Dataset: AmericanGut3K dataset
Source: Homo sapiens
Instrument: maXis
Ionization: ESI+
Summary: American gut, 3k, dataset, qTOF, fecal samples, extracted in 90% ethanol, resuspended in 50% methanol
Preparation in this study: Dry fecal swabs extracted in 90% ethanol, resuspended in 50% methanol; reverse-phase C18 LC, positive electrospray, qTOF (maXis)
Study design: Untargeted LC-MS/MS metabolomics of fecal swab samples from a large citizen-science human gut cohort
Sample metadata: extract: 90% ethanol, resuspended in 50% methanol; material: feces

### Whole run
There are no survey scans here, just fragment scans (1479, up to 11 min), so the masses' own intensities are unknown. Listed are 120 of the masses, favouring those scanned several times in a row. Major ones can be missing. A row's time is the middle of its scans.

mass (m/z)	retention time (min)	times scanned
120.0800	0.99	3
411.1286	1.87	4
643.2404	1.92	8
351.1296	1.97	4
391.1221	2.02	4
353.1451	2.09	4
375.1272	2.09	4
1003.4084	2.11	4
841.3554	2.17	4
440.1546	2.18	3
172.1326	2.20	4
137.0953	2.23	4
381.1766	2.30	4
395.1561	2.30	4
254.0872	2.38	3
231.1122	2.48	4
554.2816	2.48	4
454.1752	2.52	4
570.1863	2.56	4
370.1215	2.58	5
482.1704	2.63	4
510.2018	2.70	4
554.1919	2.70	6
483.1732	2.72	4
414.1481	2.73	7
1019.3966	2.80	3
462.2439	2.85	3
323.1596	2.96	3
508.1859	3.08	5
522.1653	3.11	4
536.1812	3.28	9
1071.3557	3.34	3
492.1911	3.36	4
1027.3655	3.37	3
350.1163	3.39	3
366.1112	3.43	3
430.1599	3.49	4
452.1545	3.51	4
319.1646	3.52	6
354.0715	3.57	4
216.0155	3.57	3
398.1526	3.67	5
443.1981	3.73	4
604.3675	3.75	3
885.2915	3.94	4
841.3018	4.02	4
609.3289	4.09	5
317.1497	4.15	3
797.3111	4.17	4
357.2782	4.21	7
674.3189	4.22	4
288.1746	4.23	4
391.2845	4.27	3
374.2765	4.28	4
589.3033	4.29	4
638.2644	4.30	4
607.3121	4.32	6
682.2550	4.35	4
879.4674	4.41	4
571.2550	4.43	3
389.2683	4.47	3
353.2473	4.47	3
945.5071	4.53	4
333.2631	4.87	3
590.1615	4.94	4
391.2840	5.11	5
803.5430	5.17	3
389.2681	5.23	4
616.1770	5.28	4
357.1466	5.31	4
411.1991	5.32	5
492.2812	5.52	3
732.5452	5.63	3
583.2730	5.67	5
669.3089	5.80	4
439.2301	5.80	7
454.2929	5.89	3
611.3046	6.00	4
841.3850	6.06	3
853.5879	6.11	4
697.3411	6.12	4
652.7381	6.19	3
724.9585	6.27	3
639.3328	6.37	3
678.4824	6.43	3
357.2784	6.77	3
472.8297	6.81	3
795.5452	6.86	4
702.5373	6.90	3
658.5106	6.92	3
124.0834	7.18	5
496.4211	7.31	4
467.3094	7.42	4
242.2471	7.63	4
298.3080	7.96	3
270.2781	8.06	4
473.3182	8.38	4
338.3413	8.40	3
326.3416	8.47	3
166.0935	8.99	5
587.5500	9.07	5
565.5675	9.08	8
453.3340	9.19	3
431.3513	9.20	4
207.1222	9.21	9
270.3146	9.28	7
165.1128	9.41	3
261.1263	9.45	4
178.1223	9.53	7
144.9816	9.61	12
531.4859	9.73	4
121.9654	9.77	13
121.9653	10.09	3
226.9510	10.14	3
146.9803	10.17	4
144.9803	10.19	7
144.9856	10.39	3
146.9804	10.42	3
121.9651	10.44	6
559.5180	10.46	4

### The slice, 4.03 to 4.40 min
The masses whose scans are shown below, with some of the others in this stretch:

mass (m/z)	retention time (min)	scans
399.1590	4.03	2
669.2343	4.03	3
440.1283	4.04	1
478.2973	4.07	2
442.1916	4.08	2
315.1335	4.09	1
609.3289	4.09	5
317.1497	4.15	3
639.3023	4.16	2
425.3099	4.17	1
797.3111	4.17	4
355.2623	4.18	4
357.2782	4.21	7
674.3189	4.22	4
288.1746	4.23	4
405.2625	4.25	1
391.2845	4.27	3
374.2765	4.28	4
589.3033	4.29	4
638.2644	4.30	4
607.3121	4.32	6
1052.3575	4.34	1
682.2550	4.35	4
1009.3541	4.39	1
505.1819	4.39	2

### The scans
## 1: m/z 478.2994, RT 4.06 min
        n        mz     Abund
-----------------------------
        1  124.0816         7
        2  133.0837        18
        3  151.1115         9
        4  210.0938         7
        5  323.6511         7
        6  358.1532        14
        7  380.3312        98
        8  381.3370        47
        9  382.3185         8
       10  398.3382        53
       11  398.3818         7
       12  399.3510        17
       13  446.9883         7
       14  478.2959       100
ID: Tentative composition C27H44NO4S+.
Peak assignments: m/z 151.1115 C10H15O+; m/z 210.0938 C11H16NOS+; m/z 380.3312 C27H42N+ loss of H2O4S; m/z 478.2959 precursor

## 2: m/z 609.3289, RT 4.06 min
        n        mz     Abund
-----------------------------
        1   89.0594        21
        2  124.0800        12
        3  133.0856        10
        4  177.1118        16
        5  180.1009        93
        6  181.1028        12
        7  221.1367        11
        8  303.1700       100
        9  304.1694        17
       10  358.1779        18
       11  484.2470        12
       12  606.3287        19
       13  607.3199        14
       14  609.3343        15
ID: Tentative composition C33H45N4O7+.
Peak assignments: m/z 180.1009 C10H14NO2+; m/z 303.1700 C17H23N2O3+; m/z 304.1694 C21H22NO+; m/z 484.2470 C31H34NO4+; m/z 609.3343 precursor

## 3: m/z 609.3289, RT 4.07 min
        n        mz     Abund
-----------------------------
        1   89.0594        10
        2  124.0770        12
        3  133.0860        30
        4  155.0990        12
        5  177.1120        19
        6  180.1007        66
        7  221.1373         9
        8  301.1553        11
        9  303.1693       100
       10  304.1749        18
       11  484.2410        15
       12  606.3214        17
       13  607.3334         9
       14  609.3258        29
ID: C33H45N4O7+; most likely C33H44N4O7 as [M+H]+. No structure assigned.
Peak assignments: m/z 180.1007 C10H14NO2+; m/z 301.1553 C17H21N2O3+; m/z 303.1693 C17H23N2O3+; m/z 484.2410 C26H34N3O6+ loss of C7H11NO; m/z 609.3258 precursor

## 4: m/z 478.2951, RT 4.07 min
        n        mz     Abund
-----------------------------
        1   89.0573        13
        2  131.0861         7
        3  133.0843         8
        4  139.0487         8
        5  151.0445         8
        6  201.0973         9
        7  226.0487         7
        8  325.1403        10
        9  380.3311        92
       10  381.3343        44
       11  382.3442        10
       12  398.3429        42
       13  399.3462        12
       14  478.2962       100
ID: Tentative composition C27H44NO4S+. A better scan would help confirm this.
Peak assignments: m/z 131.0861 C10H11+; m/z 380.3311 C27H42N+ loss of H2O4S; m/z 382.3442 C27H44N+ loss of O4S; m/z 398.3429 C27H44NO+ loss of SO3; m/z 478.2962 precursor

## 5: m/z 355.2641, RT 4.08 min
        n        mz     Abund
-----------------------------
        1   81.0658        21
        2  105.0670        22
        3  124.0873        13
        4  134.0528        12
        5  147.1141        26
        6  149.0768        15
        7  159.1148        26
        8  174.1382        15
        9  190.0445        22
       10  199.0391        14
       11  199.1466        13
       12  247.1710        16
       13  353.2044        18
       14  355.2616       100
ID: Tentative composition C24H35O2+. A better scan would help confirm this. Much of the strong signal is not assigned to this ion.

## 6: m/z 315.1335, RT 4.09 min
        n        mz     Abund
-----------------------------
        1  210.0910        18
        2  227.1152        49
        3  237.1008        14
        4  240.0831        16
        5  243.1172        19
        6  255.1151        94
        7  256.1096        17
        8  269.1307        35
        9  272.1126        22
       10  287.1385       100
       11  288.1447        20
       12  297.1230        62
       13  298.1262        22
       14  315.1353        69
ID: C17H19N2O4+; most likely C17H18N2O4 as [M+H]+. No structure assigned.

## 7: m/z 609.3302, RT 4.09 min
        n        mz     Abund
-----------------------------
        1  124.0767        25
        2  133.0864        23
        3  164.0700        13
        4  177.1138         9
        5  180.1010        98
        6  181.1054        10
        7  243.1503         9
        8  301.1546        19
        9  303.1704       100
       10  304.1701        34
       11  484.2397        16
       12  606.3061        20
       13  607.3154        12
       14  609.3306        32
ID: C33H45N4O7+; most likely C33H44N4O7 as [M+H]+. No structure assigned. Class: Tetrapyrroles and derivatives.
Peak assignments: m/z 164.0700 C9H10NO2+; m/z 180.1010 C10H14NO2+; m/z 301.1546 C17H21N2O3+; m/z 303.1704 C17H23N2O3+; m/z 304.1701 C21H22NO+; m/z 609.3306 precursor
Possible structures for C33H44N4O7 [M+H]+ (probability): CCC1=C(C)C(Cc2[nH]c(Cc3[nH]c(CC4NC(=O)C(C)=C4CCO)c(C)c3CCC(=O)O)c(CCC(=O)O)c2C)NC1=O 0.12; CCC1C(=O)NC(Cc2[nH]c(Cc3[nH]c(C=C4NC(=O)C(C)C4CC)c(C)c3CCC(=O)O)c(CCC(=O)O)c2C)C1=CO 0.03; other 0.85

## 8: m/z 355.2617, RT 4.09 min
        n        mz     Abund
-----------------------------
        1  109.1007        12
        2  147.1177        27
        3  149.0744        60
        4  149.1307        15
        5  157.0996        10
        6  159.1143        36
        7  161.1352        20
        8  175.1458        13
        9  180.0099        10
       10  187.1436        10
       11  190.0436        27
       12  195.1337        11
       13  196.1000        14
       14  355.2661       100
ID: Fragments with one fitting formula: 109.1007 C8H13+. No formula scored well. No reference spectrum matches.

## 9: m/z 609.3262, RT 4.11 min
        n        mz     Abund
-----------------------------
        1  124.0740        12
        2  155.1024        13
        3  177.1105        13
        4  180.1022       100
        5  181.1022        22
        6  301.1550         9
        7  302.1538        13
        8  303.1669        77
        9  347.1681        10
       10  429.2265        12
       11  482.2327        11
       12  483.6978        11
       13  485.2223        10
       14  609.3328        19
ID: C33H45N4O7+; most likely C33H44N4O7 as [M+H]+. No structure assigned. A better scan would help confirm this.
Peak assignments: m/z 124.0740 C5H8N4+•; m/z 180.1022 C10H14NO2+; m/z 301.1550 C17H21N2O3+; m/z 302.1538 C21H20NO+; m/z 347.1681 C14H25N3O7+•; m/z 482.2327 C31H32NO4+; m/z 609.3328 precursor

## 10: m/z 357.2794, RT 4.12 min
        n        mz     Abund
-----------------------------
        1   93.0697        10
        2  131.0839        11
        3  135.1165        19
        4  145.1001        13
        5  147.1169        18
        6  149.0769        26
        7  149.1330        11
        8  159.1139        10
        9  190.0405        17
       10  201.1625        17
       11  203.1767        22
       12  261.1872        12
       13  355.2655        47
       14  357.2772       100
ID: Tentative composition C24H37O2+. A better scan would help confirm this.

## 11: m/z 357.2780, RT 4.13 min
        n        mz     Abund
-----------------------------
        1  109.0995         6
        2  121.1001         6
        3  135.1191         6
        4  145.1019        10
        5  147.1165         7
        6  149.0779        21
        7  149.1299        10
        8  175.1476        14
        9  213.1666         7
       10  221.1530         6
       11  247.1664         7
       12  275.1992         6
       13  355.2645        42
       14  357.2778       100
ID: Tentative composition C24H37O2+.

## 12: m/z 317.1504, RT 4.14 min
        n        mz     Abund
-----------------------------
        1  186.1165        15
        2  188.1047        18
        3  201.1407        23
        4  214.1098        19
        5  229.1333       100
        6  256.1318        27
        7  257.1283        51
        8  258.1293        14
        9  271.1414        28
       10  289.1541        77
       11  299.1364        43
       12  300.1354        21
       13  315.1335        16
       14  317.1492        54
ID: C17H21N2O4+; most likely C17H20N2O4 as [M+H]+. No structure assigned.
Peak assignments: m/z 214.1098 C13H14N2O+•; m/z 229.1333 C14H17N2O+ loss of C3H4O3; m/z 256.1318 C16H18NO2+ loss of CH3NO2; m/z 257.1283 C15H17N2O2+ loss of C2H4O2; m/z 289.1541 C16H21N2O3+ loss of CO; m/z 317.1492 precursor

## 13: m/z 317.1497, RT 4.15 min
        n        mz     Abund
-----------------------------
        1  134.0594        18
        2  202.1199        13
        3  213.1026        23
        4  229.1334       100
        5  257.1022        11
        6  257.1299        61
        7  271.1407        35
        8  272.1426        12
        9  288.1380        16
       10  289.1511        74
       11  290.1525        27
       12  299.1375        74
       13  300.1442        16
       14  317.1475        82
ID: Tentative composition C17H21N2O4+. A better scan would help confirm this.

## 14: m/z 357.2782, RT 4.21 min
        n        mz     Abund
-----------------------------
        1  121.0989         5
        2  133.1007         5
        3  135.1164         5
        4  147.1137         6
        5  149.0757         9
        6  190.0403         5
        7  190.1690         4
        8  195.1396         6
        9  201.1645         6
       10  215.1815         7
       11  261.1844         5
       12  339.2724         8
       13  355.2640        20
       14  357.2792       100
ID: The ion is C24H37O2+.

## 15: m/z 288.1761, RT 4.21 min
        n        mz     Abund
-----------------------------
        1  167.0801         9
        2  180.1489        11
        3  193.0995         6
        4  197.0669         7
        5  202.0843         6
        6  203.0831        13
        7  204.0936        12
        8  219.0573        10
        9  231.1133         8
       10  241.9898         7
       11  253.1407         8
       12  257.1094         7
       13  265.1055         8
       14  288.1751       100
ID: Tentative composition C21H22N+. A better scan would help confirm this.

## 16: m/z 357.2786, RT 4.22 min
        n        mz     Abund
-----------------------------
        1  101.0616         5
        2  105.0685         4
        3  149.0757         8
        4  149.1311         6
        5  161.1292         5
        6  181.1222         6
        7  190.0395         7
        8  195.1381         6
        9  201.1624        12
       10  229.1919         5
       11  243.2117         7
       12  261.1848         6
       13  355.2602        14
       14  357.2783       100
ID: The ion is C24H37O2+.

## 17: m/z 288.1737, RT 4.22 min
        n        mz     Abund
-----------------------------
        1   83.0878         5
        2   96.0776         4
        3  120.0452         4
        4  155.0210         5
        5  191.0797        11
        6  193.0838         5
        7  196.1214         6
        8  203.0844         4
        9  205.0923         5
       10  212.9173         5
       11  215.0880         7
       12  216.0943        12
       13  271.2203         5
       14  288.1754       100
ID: [M+H]+ of C21H21N; best candidate, uncertain: Cyproheptadine, CN1CCC(=C2c3ccccc3C=Cc3ccccc32)CC1.

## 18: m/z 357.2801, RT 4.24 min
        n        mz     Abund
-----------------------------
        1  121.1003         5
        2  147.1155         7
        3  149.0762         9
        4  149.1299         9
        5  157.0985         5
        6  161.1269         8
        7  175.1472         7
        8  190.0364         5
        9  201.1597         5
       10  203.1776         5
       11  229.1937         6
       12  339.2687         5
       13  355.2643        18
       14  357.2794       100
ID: Tentative composition C24H37O2+.

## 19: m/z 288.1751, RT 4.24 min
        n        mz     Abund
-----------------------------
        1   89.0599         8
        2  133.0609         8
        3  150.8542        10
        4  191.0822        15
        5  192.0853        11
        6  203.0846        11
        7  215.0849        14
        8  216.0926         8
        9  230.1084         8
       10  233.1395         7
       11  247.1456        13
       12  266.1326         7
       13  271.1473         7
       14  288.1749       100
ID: Tentative composition C21H22N+.

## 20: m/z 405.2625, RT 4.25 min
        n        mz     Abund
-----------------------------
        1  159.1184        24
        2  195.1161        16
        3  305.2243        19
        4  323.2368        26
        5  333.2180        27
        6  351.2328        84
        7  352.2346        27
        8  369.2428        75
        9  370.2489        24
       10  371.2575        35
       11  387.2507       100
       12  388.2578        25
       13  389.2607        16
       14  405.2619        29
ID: C24H37O5+; most likely C24H36O5 as [M+H]+. No structure assigned. Class: Steroids and steroid derivatives.
Peak assignments: m/z 195.1161 C15H15+; m/z 305.2243 C23H29+; m/z 323.2368 C23H31O+; m/z 351.2328 C24H31O2+ loss of 3 H2O; m/z 369.2428 C24H33O3+ loss of 2 H2O; m/z 387.2507 C24H35O4+ loss of H2O; m/z 388.2578 C24H36O4+•; m/z 405.2619 precursor
Possible structures for C24H36O5 [M+H]+ (probability): 3alpha-Hydroxy-1,7-dioxo-5beta-cholan-24-oic Acid, CC(CCC(=O)O)C1CCC2C3C(=O)CC4CC(O)CC(=O)C4(C)C3CCC12C 0.05; CC(CCC(=O)O)C1CCC2C3C(=O)C(O)C4CC(=O)CCC4(C)C3CCC12C 0.05; other 0.90

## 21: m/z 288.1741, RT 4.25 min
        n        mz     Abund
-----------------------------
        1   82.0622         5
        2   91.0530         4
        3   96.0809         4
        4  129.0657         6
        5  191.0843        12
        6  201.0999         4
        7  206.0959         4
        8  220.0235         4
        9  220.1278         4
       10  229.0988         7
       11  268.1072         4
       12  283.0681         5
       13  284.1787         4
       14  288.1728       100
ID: [M+H]+ of C21H21N; best candidate, uncertain: Cyproheptadine, CN1CCC(=C2c3ccccc3C=Cc3ccccc32)CC1.

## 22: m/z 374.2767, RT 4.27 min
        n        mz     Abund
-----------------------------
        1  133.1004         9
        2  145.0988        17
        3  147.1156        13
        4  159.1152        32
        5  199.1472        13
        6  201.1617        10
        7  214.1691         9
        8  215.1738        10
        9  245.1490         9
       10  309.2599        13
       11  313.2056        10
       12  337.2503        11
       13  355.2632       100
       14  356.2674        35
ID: Fragments with one fitting formula: 133.1004 C10H13+. No formula scored well. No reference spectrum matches.

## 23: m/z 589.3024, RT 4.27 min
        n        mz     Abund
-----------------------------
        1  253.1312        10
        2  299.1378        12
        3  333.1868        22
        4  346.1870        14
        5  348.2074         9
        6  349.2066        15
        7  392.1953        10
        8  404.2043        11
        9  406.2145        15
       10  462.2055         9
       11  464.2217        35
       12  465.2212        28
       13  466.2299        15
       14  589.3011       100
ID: C33H41N4O6+; most likely C33H40N4O6 as [M+H]+. No structure assigned. A better scan would help confirm this.
Peak assignments: m/z 253.1312 C13H19NO4+•; m/z 299.1378 C17H19N2O3+; m/z 346.1870 C19H26N2O4+•; m/z 348.2074 C22H26N3O+; m/z 349.2066 C14H29N4O6+; m/z 392.1953 C23H26N3O3+ loss of C10H15NO3; m/z 406.2145 C29H28NO+ loss of C4H13N3O5; m/z 462.2055 C31H28NO3+; m/z 464.2217 C31H30NO3+; m/z 466.2299 C26H32N3O5+ loss of C7H9NO; m/z 589.3011 precursor
Possible structures for C33H40N4O6 [M+H]+ (probability): C=CC1=C(C)C(CC2=NC(=Cc3[nH]c(CC4NC(=O)C(C)=C4CC)c(C)c3CCC(=O)O)C(CCC(=O)O)=C2C)NC1=O 0.27; CCC1=C(C)C(C=c2[nH]c(=Cc3[nH]c(CC4NC(=O)C(C)=C4CC)c(C)c3CCC(=O)O)c(CCC(=O)O)c2C)=NC1=O 0.04; CCC1=C(C)C(=O)N=C1C=c1[nH]c(=Cc2[nH]c(CC3NC(=O)C(CC)=C3C)c(C)c2CCC(=O)O)c(CCC(=O)O)c1C 0.03; other 0.66

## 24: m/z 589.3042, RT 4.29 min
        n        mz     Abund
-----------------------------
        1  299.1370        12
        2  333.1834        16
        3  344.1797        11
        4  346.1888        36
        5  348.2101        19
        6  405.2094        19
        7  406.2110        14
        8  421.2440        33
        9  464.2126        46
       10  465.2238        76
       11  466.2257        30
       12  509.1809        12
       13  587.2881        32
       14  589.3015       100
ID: Tentative composition C33H41N4O6+. A better scan would help confirm this.
Peak assignments: m/z 299.1370 C17H19N2O3+; m/z 333.1834 C23H25O2+; m/z 344.1797 C15H26N3O6+; m/z 346.1888 C22H24N3O+; m/z 348.2101 C15H30N3O6+; m/z 405.2094 C29H27NO+•; m/z 406.2110 C24H28N3O3+ loss of C9H13NO3; m/z 421.2440 C21H33N4O5+ loss of C12H8O; m/z 465.2238 C28H33O6+ loss of C5H8N4; m/z 589.3015 precursor
Possible structures for C33H40N4O6 [M+H]+ (probability): C=CC1=C(C)C(CC2=NC(=Cc3[nH]c(CC4NC(=O)C(C)=C4CC)c(C)c3CCC(=O)O)C(CCC(=O)O)=C2C)NC1=O 0.24; other 0.76

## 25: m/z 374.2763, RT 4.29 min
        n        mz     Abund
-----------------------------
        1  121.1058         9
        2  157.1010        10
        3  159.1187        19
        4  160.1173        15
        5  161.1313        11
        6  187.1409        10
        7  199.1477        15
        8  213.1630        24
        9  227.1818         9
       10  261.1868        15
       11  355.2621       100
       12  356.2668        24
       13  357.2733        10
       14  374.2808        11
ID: Fragments with one fitting formula: 161.1313 C12H17+, 157.1010 C12H13+. No formula scored well. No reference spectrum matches.

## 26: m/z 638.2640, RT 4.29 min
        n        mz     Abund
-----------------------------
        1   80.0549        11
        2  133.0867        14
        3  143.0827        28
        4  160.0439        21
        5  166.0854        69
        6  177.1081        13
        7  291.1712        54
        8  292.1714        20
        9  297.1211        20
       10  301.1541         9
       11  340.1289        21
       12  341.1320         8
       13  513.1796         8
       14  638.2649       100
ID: No formula scored well. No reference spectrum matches.

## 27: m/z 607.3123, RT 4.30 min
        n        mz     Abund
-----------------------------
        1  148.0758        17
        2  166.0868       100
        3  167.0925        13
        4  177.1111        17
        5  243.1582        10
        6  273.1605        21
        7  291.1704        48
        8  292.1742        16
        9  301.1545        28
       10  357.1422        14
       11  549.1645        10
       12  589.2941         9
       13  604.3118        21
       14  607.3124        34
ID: Tentative composition C33H43N4O7+. A better scan would help confirm this.
Peak assignments: m/z 148.0758 C9H10NO+; m/z 166.0868 C9H12NO2+; m/z 243.1582 C13H23O4+; m/z 273.1605 C16H21N2O2+; m/z 291.1704 C16H23N2O3+; m/z 301.1545 C17H21N2O3+; m/z 357.1422 C19H21N2O5+; m/z 607.3124 precursor

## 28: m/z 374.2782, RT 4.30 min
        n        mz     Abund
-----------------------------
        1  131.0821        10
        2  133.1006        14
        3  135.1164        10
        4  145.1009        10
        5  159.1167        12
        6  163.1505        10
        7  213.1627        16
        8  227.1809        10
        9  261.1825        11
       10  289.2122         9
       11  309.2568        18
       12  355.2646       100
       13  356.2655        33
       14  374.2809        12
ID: Fragments with one fitting formula: 159.1167 C12H15+, 145.1009 C11H13+, 135.1164 C10H15+, 133.1006 C10H13+. No formula scored well. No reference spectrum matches.

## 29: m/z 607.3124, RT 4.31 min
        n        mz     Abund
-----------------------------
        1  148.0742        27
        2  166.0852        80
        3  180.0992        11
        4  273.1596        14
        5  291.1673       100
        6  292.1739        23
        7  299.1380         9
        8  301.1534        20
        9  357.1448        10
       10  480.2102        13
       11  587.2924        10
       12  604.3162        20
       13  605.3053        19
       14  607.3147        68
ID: C33H43N4O7+; most likely C33H42N4O7 as [M+H]+. No structure assigned.
Peak assignments: m/z 148.0742 C7H8N4+•; m/z 166.0852 C9H12NO2+; m/z 273.1596 C16H21N2O2+; m/z 292.1739 C13H26NO6+; m/z 299.1380 C17H19N2O3+; m/z 301.1534 C17H21N2O3+; m/z 357.1448 C19H21N2O5+; m/z 480.2102 C26H30N3O6+ loss of C7H13NO; m/z 607.3147 precursor

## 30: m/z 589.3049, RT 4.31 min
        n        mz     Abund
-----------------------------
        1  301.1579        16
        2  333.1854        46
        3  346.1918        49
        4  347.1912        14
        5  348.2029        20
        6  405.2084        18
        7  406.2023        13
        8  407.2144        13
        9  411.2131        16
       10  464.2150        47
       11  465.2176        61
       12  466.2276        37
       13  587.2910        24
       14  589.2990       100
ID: Tentative composition C33H41N4O6+. Class: Tetrapyrroles and derivatives. A better scan would help confirm this.
Peak assignments: m/z 301.1579 C22H21O+; m/z 333.1854 C23H25O2+; m/z 346.1918 C22H24N3O+; m/z 347.1912 C14H27N4O6+; m/z 348.2029 C19H28N2O4+•; m/z 405.2084 C29H27NO+•; m/z 406.2023 C25H28NO4+ loss of C8H13N3O2; m/z 407.2144 C21H31N2O6+ loss of C12H10N2; m/z 411.2131 C25H31O5+ loss of C8H10N4O; m/z 464.2150 C26H30N3O5+ loss of C7H11NO; m/z 465.2176 C30H29N2O3+; m/z 589.2990 precursor

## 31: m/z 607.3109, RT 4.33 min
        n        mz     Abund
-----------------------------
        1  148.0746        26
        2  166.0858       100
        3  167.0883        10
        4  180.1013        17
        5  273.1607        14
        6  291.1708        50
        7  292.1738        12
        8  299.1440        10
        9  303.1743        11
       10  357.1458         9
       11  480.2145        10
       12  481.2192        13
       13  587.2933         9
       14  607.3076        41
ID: C33H43N4O7+; most likely C33H42N4O7 as [M+H]+. No structure assigned. Class: Tetrapyrroles and derivatives.
Peak assignments: m/z 148.0746 C9H10NO+; m/z 166.0858 C9H12NO2+; m/z 180.1013 C10H14NO2+; m/z 273.1607 C16H21N2O2+; m/z 291.1708 C16H23N2O3+; m/z 299.1440 C22H19O+; m/z 303.1743 C22H23O+; m/z 481.2192 C28H33O7+ loss of C5H10N4; m/z 607.3076 precursor

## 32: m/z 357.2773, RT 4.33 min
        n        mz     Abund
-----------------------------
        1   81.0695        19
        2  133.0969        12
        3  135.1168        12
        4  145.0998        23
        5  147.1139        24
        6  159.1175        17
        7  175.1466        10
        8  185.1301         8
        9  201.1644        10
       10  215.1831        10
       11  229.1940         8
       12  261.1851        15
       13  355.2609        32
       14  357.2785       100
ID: The ion is C24H37O2+.

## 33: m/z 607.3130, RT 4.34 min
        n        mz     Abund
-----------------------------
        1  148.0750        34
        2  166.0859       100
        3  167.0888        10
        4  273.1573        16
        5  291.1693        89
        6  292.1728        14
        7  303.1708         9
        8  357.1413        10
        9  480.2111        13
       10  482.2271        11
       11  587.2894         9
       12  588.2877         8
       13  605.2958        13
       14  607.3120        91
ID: Tentative composition C33H43N4O7+. Class: Tetrapyrroles and derivatives.
Peak assignments: m/z 148.0750 C9H10NO+; m/z 166.0859 C9H12NO2+; m/z 291.1693 C16H23N2O3+; m/z 303.1708 C17H23N2O3+; m/z 357.1413 C14H21N4O7+; m/z 480.2111 C26H30N3O6+ loss of C7H13NO; m/z 482.2271 C26H32N3O6+ loss of C7H11NO; m/z 607.3120 precursor

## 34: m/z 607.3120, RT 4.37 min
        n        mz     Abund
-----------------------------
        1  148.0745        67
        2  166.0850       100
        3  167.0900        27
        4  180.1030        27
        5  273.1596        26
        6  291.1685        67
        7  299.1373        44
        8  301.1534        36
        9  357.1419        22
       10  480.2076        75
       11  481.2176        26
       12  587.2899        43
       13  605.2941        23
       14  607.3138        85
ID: C33H43N4O7+; most likely C33H42N4O7 as [M+H]+. No structure assigned.
Peak assignments: m/z 148.0745 C9H10NO+; m/z 166.0850 C9H12NO2+; m/z 273.1596 C16H21N2O2+; m/z 291.1685 C16H23N2O3+; m/z 299.1373 C17H19N2O3+; m/z 301.1534 C17H21N2O3+; m/z 481.2176 C26H31N3O6+•; m/z 607.3138 precursor

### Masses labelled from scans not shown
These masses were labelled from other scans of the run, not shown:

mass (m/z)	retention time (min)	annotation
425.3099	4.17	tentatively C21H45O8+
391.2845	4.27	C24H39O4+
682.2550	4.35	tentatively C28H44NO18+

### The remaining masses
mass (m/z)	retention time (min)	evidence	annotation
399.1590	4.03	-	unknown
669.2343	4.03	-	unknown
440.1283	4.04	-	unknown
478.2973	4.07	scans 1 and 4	tentatively C27H44NO4S+
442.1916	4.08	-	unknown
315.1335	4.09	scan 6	probably C17H18N2O4 [M+H]+
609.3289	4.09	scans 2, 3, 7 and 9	probably C33H44N4O7 [M+H]+
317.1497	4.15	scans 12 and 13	probably C17H20N2O4 [M+H]+
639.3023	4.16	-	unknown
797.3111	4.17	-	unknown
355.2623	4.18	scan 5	tentatively C24H35O2+ (the spectrum may be mixed)
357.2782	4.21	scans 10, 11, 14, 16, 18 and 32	tentatively C24H37O2+
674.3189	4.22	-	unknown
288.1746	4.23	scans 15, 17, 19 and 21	tentatively Cyproheptadine, C21H21N [M+H]+
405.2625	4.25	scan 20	probably C24H36O5 [M+H]+
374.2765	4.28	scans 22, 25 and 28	unknown
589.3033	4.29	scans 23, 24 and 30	probably C33H40N4O6 [M+H]+
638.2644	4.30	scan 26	unknown
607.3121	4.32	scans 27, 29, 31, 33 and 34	probably C33H42N4O7 [M+H]+
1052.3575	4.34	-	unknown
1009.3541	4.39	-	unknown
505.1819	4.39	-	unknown